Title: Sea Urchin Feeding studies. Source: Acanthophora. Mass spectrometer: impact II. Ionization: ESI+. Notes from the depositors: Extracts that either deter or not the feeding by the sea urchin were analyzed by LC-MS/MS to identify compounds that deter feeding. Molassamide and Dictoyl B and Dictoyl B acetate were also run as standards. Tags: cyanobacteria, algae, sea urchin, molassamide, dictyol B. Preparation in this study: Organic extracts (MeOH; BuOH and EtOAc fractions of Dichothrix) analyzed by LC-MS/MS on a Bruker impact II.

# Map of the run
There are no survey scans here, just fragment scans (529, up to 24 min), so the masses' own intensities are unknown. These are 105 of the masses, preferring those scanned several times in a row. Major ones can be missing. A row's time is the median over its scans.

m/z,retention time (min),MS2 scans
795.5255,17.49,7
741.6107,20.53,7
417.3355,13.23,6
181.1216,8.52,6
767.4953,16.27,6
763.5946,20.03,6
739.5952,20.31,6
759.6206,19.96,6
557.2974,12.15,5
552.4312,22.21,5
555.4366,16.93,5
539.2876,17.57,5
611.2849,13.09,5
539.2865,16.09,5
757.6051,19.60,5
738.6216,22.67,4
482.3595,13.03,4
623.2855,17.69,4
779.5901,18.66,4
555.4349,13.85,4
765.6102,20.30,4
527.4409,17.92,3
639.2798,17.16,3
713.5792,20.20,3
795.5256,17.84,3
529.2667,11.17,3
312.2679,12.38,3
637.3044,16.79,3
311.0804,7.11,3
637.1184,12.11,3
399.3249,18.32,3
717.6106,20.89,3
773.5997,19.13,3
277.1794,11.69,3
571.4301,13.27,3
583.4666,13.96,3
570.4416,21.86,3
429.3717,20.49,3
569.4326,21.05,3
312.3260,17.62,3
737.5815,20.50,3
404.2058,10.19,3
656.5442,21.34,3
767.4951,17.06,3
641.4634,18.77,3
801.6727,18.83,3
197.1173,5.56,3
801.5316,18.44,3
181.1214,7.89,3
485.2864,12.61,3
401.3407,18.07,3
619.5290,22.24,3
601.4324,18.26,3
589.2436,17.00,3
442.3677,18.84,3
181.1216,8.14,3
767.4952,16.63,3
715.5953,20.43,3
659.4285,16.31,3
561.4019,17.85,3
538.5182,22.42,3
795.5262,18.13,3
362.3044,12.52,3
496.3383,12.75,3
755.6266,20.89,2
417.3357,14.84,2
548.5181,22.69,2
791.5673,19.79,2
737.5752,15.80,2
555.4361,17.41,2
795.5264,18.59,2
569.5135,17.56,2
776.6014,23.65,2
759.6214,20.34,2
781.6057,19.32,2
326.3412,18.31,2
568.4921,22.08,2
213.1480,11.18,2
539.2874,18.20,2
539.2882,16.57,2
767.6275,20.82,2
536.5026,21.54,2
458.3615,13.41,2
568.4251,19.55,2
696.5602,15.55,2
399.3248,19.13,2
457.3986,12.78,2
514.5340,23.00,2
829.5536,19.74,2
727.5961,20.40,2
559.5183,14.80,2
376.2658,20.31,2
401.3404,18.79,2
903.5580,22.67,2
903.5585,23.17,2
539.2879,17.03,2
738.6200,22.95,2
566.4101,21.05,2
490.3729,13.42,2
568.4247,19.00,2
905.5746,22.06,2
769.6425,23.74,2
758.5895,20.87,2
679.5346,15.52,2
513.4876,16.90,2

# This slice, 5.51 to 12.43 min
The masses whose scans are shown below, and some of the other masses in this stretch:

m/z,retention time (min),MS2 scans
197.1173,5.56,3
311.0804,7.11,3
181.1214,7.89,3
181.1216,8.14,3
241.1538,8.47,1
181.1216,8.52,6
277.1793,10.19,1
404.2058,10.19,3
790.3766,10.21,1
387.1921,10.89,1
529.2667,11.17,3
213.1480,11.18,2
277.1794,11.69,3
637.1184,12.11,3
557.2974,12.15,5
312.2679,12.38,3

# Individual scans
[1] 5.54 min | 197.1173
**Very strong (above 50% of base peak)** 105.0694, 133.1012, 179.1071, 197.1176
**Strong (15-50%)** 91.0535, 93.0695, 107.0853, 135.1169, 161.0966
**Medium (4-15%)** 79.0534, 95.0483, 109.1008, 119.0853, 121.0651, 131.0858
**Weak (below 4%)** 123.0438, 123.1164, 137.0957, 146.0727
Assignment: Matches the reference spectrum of Loliolide. Formula C11H16O3, ion [M+H]+, structure CC1(C)CC(O)CC2(C)OC(=O)C=C12. Isomers are not excluded. (Organoheterocyclic compounds > Benzofurans).
Peak assignments:
197.1176 = precursor
161.0966 = C11H13O+ (loss of 2 H2O)
137.0957 = C9H13O+ (loss of C2H4O2)
135.1169 = C10H15+ (loss of CH2O3)
133.1012 = C10H13+ (loss of CH2O2 + H2O)
131.0858 = C10H11+
123.1164 = C9H15+ (loss of C2H2O3)
123.0438 = C7H7O2+ (loss of C4H10O)
121.0651 = C8H9O+ (loss of C3H8O2)
119.0853 = C9H11+ (loss of C2H6O3)
109.1008 = C8H13+ (loss of C3H4O3)
107.0853 = C8H11+ (loss of C3H6O3)
105.0694 = C8H9+ (loss of C3H8O3)
95.0483 = C6H7O+ (loss of C5H10O2)
93.0695 = C7H9+ (loss of C4H8O3)
91.0535 = C7H7+ (loss of C4H10O3)
79.0534 = C6H7+ (loss of C5H10O3)

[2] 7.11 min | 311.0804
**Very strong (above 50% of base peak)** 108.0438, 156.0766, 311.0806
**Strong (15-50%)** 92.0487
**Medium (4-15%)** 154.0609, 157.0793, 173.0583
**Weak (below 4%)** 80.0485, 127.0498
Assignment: [M+H]+, C12H14N4O4S, COc1cc(NS(=O)(=O)c2ccc(N)cc2)nc(OC)n1, Sulfadimethoxine [level 2]. Belongs to Benzene and substituted derivatives.
Peak assignments:
311.0806 = precursor
156.0766 = C6H10N3O2+ from *Nc1cc(OC)nc(OC)n1
154.0609 = C6H8N3O2+ from *Nc1cc(OC)nc(OC)n1
127.0498 = C5H7N2O2+ (loss of C7H8N2O2S)
108.0438 = C6H6NO+
92.0487 = C6H6N+ from *c1ccc(N)cc1

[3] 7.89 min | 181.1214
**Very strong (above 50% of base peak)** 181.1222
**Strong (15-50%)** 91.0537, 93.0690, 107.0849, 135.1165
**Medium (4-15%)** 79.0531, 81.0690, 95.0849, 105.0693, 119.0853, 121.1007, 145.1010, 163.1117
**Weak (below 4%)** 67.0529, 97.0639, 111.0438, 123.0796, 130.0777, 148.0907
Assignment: Tentative: Dihydroactinidiolide (C11H16O2, [M+H]+), CC1(C)CCCC2(C)OC(=O)C=C12, or a close isomer. Compound class: Benzofurans.
Peak assignments:
181.1222 = precursor
163.1117 = C11H15O+ (loss of H2O)
145.1010 = C11H13+ (loss of 2 H2O)
135.1165 = C10H15+ (loss of CH2O2)
123.0796 = C8H11O+ (loss of C3H6O)
121.1007 = C9H13+ (loss of C2H4O2)
119.0853 = C9H11+ (loss of C2H6O2)
107.0849 = C8H11+ (loss of C3H6O2)
105.0693 = C8H9+ (loss of C3H8O2)
97.0639 = C6H9O+ (loss of C5H8O)
95.0849 = C7H11+ (loss of C4H6O2)
93.0690 = C7H9+ (loss of C4H8O2)
91.0537 = C7H7+ (loss of C4H10O2)
81.0690 = C6H9+ (loss of C5H8O2)
79.0531 = C6H7+ (loss of C5H10O2)

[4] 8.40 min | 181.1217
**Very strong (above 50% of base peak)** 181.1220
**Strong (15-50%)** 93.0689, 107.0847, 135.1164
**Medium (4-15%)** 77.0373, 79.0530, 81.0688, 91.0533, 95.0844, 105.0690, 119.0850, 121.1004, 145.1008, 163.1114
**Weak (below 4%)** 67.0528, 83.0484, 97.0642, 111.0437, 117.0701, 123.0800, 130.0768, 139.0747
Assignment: Formula C11H16O2, ion [M+H]+. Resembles Dihydroactinidiolide (CC1(C)CCCC2(C)OC(=O)C=C12) but not peak for peak; possibly an isomer. Class: Organoheterocyclic compounds / Benzofurans.
Peak assignments:
181.1220 = precursor
163.1114 = C11H15O+ (loss of H2O)
145.1008 = C11H13+ (loss of 2 H2O)
139.0747 = C8H11O2+ (loss of C3H6)
135.1164 = C10H15+ (loss of CH2O2)
123.0800 = C8H11O+ (loss of C3H6O)
121.1004 = C9H13+ (loss of C2H4O2)
119.0850 = C9H11+ (loss of C2H6O2)
117.0701 = C9H9+
111.0437 = C6H7O2+ (loss of C5H10)
107.0847 = C8H11+ (loss of C3H6O2)
105.0690 = C8H9+ (loss of C3H8O2)
97.0642 = C6H9O+ (loss of C5H8O)
95.0844 = C7H11+ (loss of C4H6O2)
93.0689 = C7H9+ (loss of C4H8O2)
91.0533 = C7H7+ (loss of C4H10O2)
83.0484 = C5H7O+ (loss of C6H10O)
81.0688 = C6H9+ (loss of C5H8O2)
79.0530 = C6H7+ (loss of C5H10O2)

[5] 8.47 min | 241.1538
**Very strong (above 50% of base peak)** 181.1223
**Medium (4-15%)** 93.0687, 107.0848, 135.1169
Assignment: Ion C12H21N2O3+, likely [M+H]+ of C12H20N2O3; structure open. Confidence 0.74.
Structure candidates for C12H20N2O3 [M+H]+, most likely first:
Tetrabarbital, CCCC(CC)C1(CC)C(=O)NC(=O)NC1=O, p=0.31
not listed, p=0.69
Peak assignments:
181.1223 = C11H17O2+ (loss of CH4N2O)
135.1169 = C10H15+ (loss of C2H6N2O3)
107.0848 = C8H11+ (loss of C4H10N2O3)
93.0687 = C7H9+ (loss of C5H12N2O3)

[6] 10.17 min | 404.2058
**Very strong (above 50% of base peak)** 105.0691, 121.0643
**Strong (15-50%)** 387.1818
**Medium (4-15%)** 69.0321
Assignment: Ion C22H30NO6+, likely [M+NH4]+ of C22H26O6; structure open. Confidence 0.95.
Structure candidates for C22H26O6 [M+NH4]+, most likely first:
Cc1ccc(C2OC3COC(c4ccc(C)cc4)OC3C(C(O)CO)O2)cc1, p=0.47
Cc1ccc(C2OCC(C(O)C(O)C3COC(c4ccc(C)cc4)O3)O2)cc1, p=0.09
Cc1ccccc1C1OC2COC(c3ccccc3C)OC2C(C(O)CO)O1, p=0.04
Cc1ccc(C2OCC(C3OC(c4ccc(C)cc4)OC3C(O)CO)O2)cc1, p=0.03
not listed, p=0.37
Peak assignments:
121.0643 = C8H9O+
105.0691 = C8H9+

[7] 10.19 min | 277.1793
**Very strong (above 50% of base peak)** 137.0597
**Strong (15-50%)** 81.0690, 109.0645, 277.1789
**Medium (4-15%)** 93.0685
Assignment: Ion formula C17H25O3+; adduct and structure open. Confidence 0.99.
Peak assignments:
277.1789 = precursor
137.0597 = C8H9O2+ (loss of C9H16O)
109.0645 = C7H9O+ (loss of C10H16O2)
81.0690 = C6H9+ (loss of C11H16O3)

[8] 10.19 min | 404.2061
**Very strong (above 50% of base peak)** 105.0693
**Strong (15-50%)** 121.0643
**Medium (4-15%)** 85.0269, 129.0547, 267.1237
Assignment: Ion C22H30NO6+, likely [M+NH4]+ of C22H26O6; structure open. Confidence 0.95.
Structure candidates for C22H26O6 [M+NH4]+, most likely first:
Cc1ccc(C2OC3COC(c4ccc(C)cc4)OC3C(C(O)CO)O2)cc1, p=0.47
Cc1ccc(C2OCC(C(O)C(O)C3COC(c4ccc(C)cc4)O3)O2)cc1, p=0.09
Cc1ccccc1C1OC2COC(c3ccccc3C)OC2C(C(O)CO)O1, p=0.04
Cc1ccc(C2OCC(C3OC(c4ccc(C)cc4)OC3C(O)CO)O2)cc1, p=0.03
not listed, p=0.37
Peak assignments:
267.1237 = C17H17NO2+•
129.0547 = C6H9O3+
121.0643 = C8H9O+
105.0693 = C8H9+

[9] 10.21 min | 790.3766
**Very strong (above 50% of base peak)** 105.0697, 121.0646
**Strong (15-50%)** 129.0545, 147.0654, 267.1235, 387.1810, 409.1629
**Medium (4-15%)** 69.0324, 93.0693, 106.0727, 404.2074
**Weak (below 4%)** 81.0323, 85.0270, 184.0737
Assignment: Comes out with scan 6, and the two masses fit one molecule, C22H26O6, as [M+NH4]+ there and [2M+NH4]+ here. So this ion is probably C44H56NO12+.
Peak assignments:
409.1629 = C24H25O6+
404.2074 = C22H30NO6+
387.1810 = C22H27O6+
267.1235 = C17H17NO2+•
147.0654 = C6H11O4+
129.0545 = C6H9O3+
121.0646 = C8H9O+
105.0697 = C8H9+
93.0693 = C7H9+
69.0324 = C4H5O+

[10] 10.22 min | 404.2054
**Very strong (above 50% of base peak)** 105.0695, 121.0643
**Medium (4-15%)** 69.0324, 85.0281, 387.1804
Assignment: Ion C22H30NO6+, likely [M+NH4]+ of C22H26O6; structure open. Confidence 0.95.
Structure candidates for C22H26O6 [M+NH4]+, most likely first:
Cc1ccc(C2OC3COC(c4ccc(C)cc4)OC3C(C(O)CO)O2)cc1, p=0.47
Cc1ccc(C2OCC(C(O)C(O)C3COC(c4ccc(C)cc4)O3)O2)cc1, p=0.09
Cc1ccccc1C1OC2COC(c3ccccc3C)OC2C(C(O)CO)O1, p=0.04
Cc1ccc(C2OCC(C3OC(c4ccc(C)cc4)OC3C(O)CO)O2)cc1, p=0.03
not listed, p=0.37
Peak assignments:
387.1804 = C22H27O6+ (loss of NH3)
121.0643 = C8H9O+
105.0695 = C8H9+
85.0281 = C4H5O2+
69.0324 = C4H5O+

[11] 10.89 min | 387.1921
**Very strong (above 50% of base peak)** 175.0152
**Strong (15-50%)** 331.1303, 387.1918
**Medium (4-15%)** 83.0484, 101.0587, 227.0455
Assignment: Tentative composition C21H27N2O5+. This scan alone may not settle the call.

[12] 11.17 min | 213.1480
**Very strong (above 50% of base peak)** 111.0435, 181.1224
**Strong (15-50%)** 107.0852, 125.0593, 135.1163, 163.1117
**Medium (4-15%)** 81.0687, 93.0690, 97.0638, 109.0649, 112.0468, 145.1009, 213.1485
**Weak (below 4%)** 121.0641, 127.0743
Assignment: Ion formula C12H21O3+; adduct and structure open. Confidence 1.00.
Peak assignments:
213.1485 = precursor
181.1224 = C11H17O2+ (loss of CH4O)
163.1117 = C11H15O+
145.1009 = C11H13+
135.1163 = C10H15+ (loss of C2H6O3)
125.0593 = C7H9O2+ (loss of C5H12O)
111.0435 = C6H7O2+ (loss of C6H14O)
109.0649 = C7H9O+ (loss of C5H12O2)
107.0852 = C8H11+ (loss of C4H10O3)
97.0638 = C6H9O+ (loss of C6H12O2)
93.0690 = C7H9+ (loss of C5H12O3)
81.0687 = C6H9+ (loss of C6H12O3)

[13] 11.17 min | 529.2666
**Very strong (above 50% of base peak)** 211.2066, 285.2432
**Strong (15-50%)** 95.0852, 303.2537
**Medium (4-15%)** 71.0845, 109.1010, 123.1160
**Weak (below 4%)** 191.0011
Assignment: Ion formula C23H45O11S+; adduct and structure open.

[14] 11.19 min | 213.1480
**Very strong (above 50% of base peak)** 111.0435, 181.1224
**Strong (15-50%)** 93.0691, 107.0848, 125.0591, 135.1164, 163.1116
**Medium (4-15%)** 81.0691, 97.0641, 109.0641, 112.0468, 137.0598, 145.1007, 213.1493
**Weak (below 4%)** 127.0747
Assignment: Ion formula C12H21O3+; adduct and structure open. Confidence 1.00.
Peak assignments:
213.1493 = precursor
181.1224 = C11H17O2+ (loss of CH4O)
163.1116 = C11H15O+
145.1007 = C11H13+
135.1164 = C10H15+ (loss of C2H6O3)
125.0591 = C7H9O2+ (loss of C5H12O)
111.0435 = C6H7O2+ (loss of C6H14O)
109.0641 = C7H9O+ (loss of C5H12O2)
107.0848 = C8H11+ (loss of C4H10O3)
97.0641 = C6H9O+ (loss of C6H12O2)
93.0691 = C7H9+ (loss of C5H12O3)
81.0691 = C6H9+ (loss of C6H12O3)

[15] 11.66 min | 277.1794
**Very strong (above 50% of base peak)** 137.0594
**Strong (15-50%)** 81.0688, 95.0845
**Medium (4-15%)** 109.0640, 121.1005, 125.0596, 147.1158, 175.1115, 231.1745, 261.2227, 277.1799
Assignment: Ion formula C17H25O3+; adduct and structure open. Confidence 1.00.
Peak assignments:
277.1799 = precursor
231.1745 = C16H23O+ (loss of CH2O2)
175.1115 = C12H15O+ (loss of C5H10O2)
147.1158 = C11H15+ (loss of C6H10O3)
137.0594 = C8H9O2+ (loss of C9H16O)
125.0596 = C7H9O2+ (loss of C10H16O)
121.1005 = C9H13+ (loss of C8H12O3)
109.0640 = C7H9O+ (loss of C10H16O2)
95.0845 = C7H11+ (loss of C10H14O3)
81.0688 = C6H9+ (loss of C11H16O3)

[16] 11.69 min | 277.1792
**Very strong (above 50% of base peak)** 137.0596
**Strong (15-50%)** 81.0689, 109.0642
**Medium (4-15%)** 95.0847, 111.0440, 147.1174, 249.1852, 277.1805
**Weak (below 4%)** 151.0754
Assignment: Ion formula C17H25O3+; adduct and structure open. Confidence 1.00.
Peak assignments:
277.1805 = precursor
249.1852 = C16H25O2+ (loss of CO)
137.0596 = C8H9O2+ (loss of C9H16O)
111.0440 = C6H7O2+ (loss of C11H18O)
109.0642 = C7H9O+ (loss of C10H16O2)
95.0847 = C7H11+ (loss of C10H14O3)
81.0689 = C6H9+ (loss of C11H16O3)

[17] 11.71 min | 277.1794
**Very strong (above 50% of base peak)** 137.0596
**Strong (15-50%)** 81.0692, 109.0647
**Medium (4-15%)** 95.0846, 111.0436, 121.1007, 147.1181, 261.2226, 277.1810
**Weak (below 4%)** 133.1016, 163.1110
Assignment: Ion formula C17H25O3+; adduct and structure open. Confidence 1.00.
Peak assignments:
277.1810 = precursor
137.0596 = C8H9O2+ (loss of C9H16O)
121.1007 = C9H13+ (loss of C8H12O3)
111.0436 = C6H7O2+ (loss of C11H18O)
109.0647 = C7H9O+ (loss of C10H16O2)
95.0846 = C7H11+ (loss of C10H14O3)
81.0692 = C6H9+ (loss of C11H16O3)

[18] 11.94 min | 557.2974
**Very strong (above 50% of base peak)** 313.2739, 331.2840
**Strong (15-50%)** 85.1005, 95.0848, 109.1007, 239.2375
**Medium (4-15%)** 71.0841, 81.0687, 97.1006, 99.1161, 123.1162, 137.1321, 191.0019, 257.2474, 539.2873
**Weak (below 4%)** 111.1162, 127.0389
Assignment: Tentatively the lipid SQMG 16:0 (C25H48O11S, [M+H]+). Confidence 0.63.
Peak assignments:
539.2873 = C25H47O10S+ (loss of H2O)
331.2840 = C19H39O4+
313.2739 = C19H37O3+
257.2474 = C16H33O2+
239.2375 = C16H31O+
137.1321 = C10H17+
123.1162 = C9H15+
109.1007 = C8H13+
99.1161 = C7H15+
97.1006 = C7H13+
95.0848 = C7H11+
85.1005 = C6H13+
81.0687 = C6H9+

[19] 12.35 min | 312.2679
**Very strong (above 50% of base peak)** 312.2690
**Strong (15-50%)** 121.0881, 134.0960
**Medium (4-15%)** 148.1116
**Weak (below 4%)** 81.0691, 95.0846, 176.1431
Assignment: Ion formula C22H34N+; adduct and structure open. Confidence 0.97. Class: Pyridines and derivatives.
Peak assignments:
312.2690 = precursor
176.1431 = C12H18N+ (loss of C10H16)
148.1116 = C10H14N+ (loss of C12H20)
134.0960 = C9H12N+ (loss of C13H22)
121.0881 = C8H11N+•
95.0846 = C7H11+
81.0691 = C6H9+

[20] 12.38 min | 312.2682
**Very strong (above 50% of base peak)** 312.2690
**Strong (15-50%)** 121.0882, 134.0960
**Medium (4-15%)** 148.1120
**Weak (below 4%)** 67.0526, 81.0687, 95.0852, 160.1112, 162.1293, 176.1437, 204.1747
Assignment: Ion formula C22H34N+; adduct and structure open. Confidence 0.97. Class: Pyridines and derivatives.
Peak assignments:
312.2690 = precursor
204.1747 = C14H22N+ (loss of C8H12)
176.1437 = C12H18N+ (loss of C10H16)
148.1120 = C10H14N+ (loss of C12H20)
134.0960 = C9H12N+ (loss of C13H22)
121.0882 = C8H11N+•
95.0852 = C7H11+
81.0687 = C6H9+

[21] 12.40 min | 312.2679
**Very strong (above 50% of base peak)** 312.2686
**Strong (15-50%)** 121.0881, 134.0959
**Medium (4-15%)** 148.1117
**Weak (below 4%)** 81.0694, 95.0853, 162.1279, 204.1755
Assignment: Ion formula C22H34N+; adduct and structure open. Confidence 0.97. Class: Pyridines and derivatives.
Peak assignments:
312.2686 = precursor
162.1279 = C11H16N+ (loss of C11H18)
148.1117 = C10H14N+ (loss of C12H20)
134.0959 = C9H12N+ (loss of C13H22)
121.0881 = C8H11N+•
95.0853 = C7H11+

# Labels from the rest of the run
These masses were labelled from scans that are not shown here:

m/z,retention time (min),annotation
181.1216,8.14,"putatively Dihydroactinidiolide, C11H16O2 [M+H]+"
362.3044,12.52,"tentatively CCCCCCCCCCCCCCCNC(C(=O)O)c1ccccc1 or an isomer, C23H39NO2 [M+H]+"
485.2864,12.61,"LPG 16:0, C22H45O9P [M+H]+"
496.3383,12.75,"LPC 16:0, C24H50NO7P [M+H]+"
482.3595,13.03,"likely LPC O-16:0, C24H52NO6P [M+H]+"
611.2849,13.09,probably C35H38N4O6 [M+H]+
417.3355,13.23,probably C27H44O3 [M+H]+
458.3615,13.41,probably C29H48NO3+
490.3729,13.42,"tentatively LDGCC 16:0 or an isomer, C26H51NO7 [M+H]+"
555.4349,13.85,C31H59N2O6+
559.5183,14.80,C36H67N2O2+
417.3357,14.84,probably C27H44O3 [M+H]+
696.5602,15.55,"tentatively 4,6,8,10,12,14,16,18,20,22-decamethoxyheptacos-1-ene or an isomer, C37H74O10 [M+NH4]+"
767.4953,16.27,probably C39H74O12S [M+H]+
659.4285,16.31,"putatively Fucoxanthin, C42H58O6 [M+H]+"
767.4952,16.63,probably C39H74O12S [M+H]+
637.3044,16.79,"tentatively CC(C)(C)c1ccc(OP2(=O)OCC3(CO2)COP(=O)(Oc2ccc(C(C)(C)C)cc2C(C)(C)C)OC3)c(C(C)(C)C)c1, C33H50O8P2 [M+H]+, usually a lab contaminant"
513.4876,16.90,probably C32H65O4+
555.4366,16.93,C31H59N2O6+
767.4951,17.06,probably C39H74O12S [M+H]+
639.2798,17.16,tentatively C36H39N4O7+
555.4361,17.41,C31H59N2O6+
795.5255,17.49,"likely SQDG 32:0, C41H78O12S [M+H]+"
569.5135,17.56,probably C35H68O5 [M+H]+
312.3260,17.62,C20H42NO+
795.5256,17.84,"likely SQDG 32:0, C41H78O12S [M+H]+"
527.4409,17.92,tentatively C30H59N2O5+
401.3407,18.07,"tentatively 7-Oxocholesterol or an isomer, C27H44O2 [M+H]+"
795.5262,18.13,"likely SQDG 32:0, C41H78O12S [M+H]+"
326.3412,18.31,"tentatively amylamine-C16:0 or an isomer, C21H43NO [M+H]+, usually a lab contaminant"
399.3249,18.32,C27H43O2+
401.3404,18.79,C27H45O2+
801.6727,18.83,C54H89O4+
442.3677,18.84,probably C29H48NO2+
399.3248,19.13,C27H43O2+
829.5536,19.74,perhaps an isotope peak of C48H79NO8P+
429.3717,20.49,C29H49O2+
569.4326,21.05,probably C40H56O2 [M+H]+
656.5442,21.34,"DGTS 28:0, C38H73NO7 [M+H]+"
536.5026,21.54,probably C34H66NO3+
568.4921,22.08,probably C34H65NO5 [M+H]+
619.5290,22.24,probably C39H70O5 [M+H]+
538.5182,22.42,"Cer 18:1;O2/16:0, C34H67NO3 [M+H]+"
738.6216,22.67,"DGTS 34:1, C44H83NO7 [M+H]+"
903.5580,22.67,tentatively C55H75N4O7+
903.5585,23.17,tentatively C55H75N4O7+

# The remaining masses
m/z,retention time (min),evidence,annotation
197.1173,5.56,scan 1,"putatively Loliolide, C11H16O3 [M+H]+"
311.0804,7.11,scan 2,"putatively Sulfadimethoxine, C12H14N4O4S [M+H]+, often an added standard"
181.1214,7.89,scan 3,"tentatively Dihydroactinidiolide or an isomer, C11H16O2 [M+H]+"
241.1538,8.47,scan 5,probably C12H20N2O3 [M+H]+
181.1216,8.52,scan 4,"tentatively Dihydroactinidiolide or an isomer, C11H16O2 [M+H]+"
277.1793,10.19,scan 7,C17H25O3+
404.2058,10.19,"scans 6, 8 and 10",probably C22H26O6 [M+NH4]+
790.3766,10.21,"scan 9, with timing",probably [2M+NH4]+ of the molecule that gives 404.2058 (C22H26O6)
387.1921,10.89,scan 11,tentatively C21H27N2O5+
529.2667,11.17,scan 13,probably C23H45O11S+
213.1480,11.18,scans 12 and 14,C12H21O3+
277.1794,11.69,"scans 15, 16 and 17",C17H25O3+
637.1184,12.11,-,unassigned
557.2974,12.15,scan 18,"tentatively SQMG 16:0, C25H48O11S [M+H]+"
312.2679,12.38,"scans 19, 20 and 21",C22H34N+
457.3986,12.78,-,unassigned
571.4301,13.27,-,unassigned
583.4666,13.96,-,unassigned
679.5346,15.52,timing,probably [M+H]+ of the molecule that gives 696.5602 (C37H74O10)
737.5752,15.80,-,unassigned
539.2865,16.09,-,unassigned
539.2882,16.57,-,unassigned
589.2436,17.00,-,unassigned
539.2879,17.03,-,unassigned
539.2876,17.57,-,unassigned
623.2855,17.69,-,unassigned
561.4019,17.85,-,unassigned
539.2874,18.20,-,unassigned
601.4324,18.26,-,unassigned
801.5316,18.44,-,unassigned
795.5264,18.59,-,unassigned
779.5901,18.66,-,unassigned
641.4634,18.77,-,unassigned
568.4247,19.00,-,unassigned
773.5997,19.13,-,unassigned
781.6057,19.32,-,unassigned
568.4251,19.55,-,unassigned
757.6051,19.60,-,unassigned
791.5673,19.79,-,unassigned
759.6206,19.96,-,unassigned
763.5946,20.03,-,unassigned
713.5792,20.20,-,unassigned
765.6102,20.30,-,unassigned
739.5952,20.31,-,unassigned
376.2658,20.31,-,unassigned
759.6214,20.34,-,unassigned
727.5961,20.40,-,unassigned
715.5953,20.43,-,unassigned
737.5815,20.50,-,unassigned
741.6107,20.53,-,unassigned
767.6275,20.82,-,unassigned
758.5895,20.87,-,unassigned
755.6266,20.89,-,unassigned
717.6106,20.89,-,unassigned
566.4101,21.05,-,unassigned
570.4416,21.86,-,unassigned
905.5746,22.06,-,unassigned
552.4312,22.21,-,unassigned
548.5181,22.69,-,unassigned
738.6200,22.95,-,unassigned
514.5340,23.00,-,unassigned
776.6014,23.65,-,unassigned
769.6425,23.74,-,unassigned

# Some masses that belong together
- At 10.19 min, 2 masses probably come from one molecule, C22H26O6: 404.2058 [M+NH4]+ and 790.3766 [2M+NH4]+.
- At 15.55 min, 2 masses probably come from one molecule, tentatively 4,6,8,10,12,14,16,18,20,22-decamethoxyheptacos-1-ene or an isomer (C37H74O10): 696.5602 [M+NH4]+ and 679.5346 [M+H]+.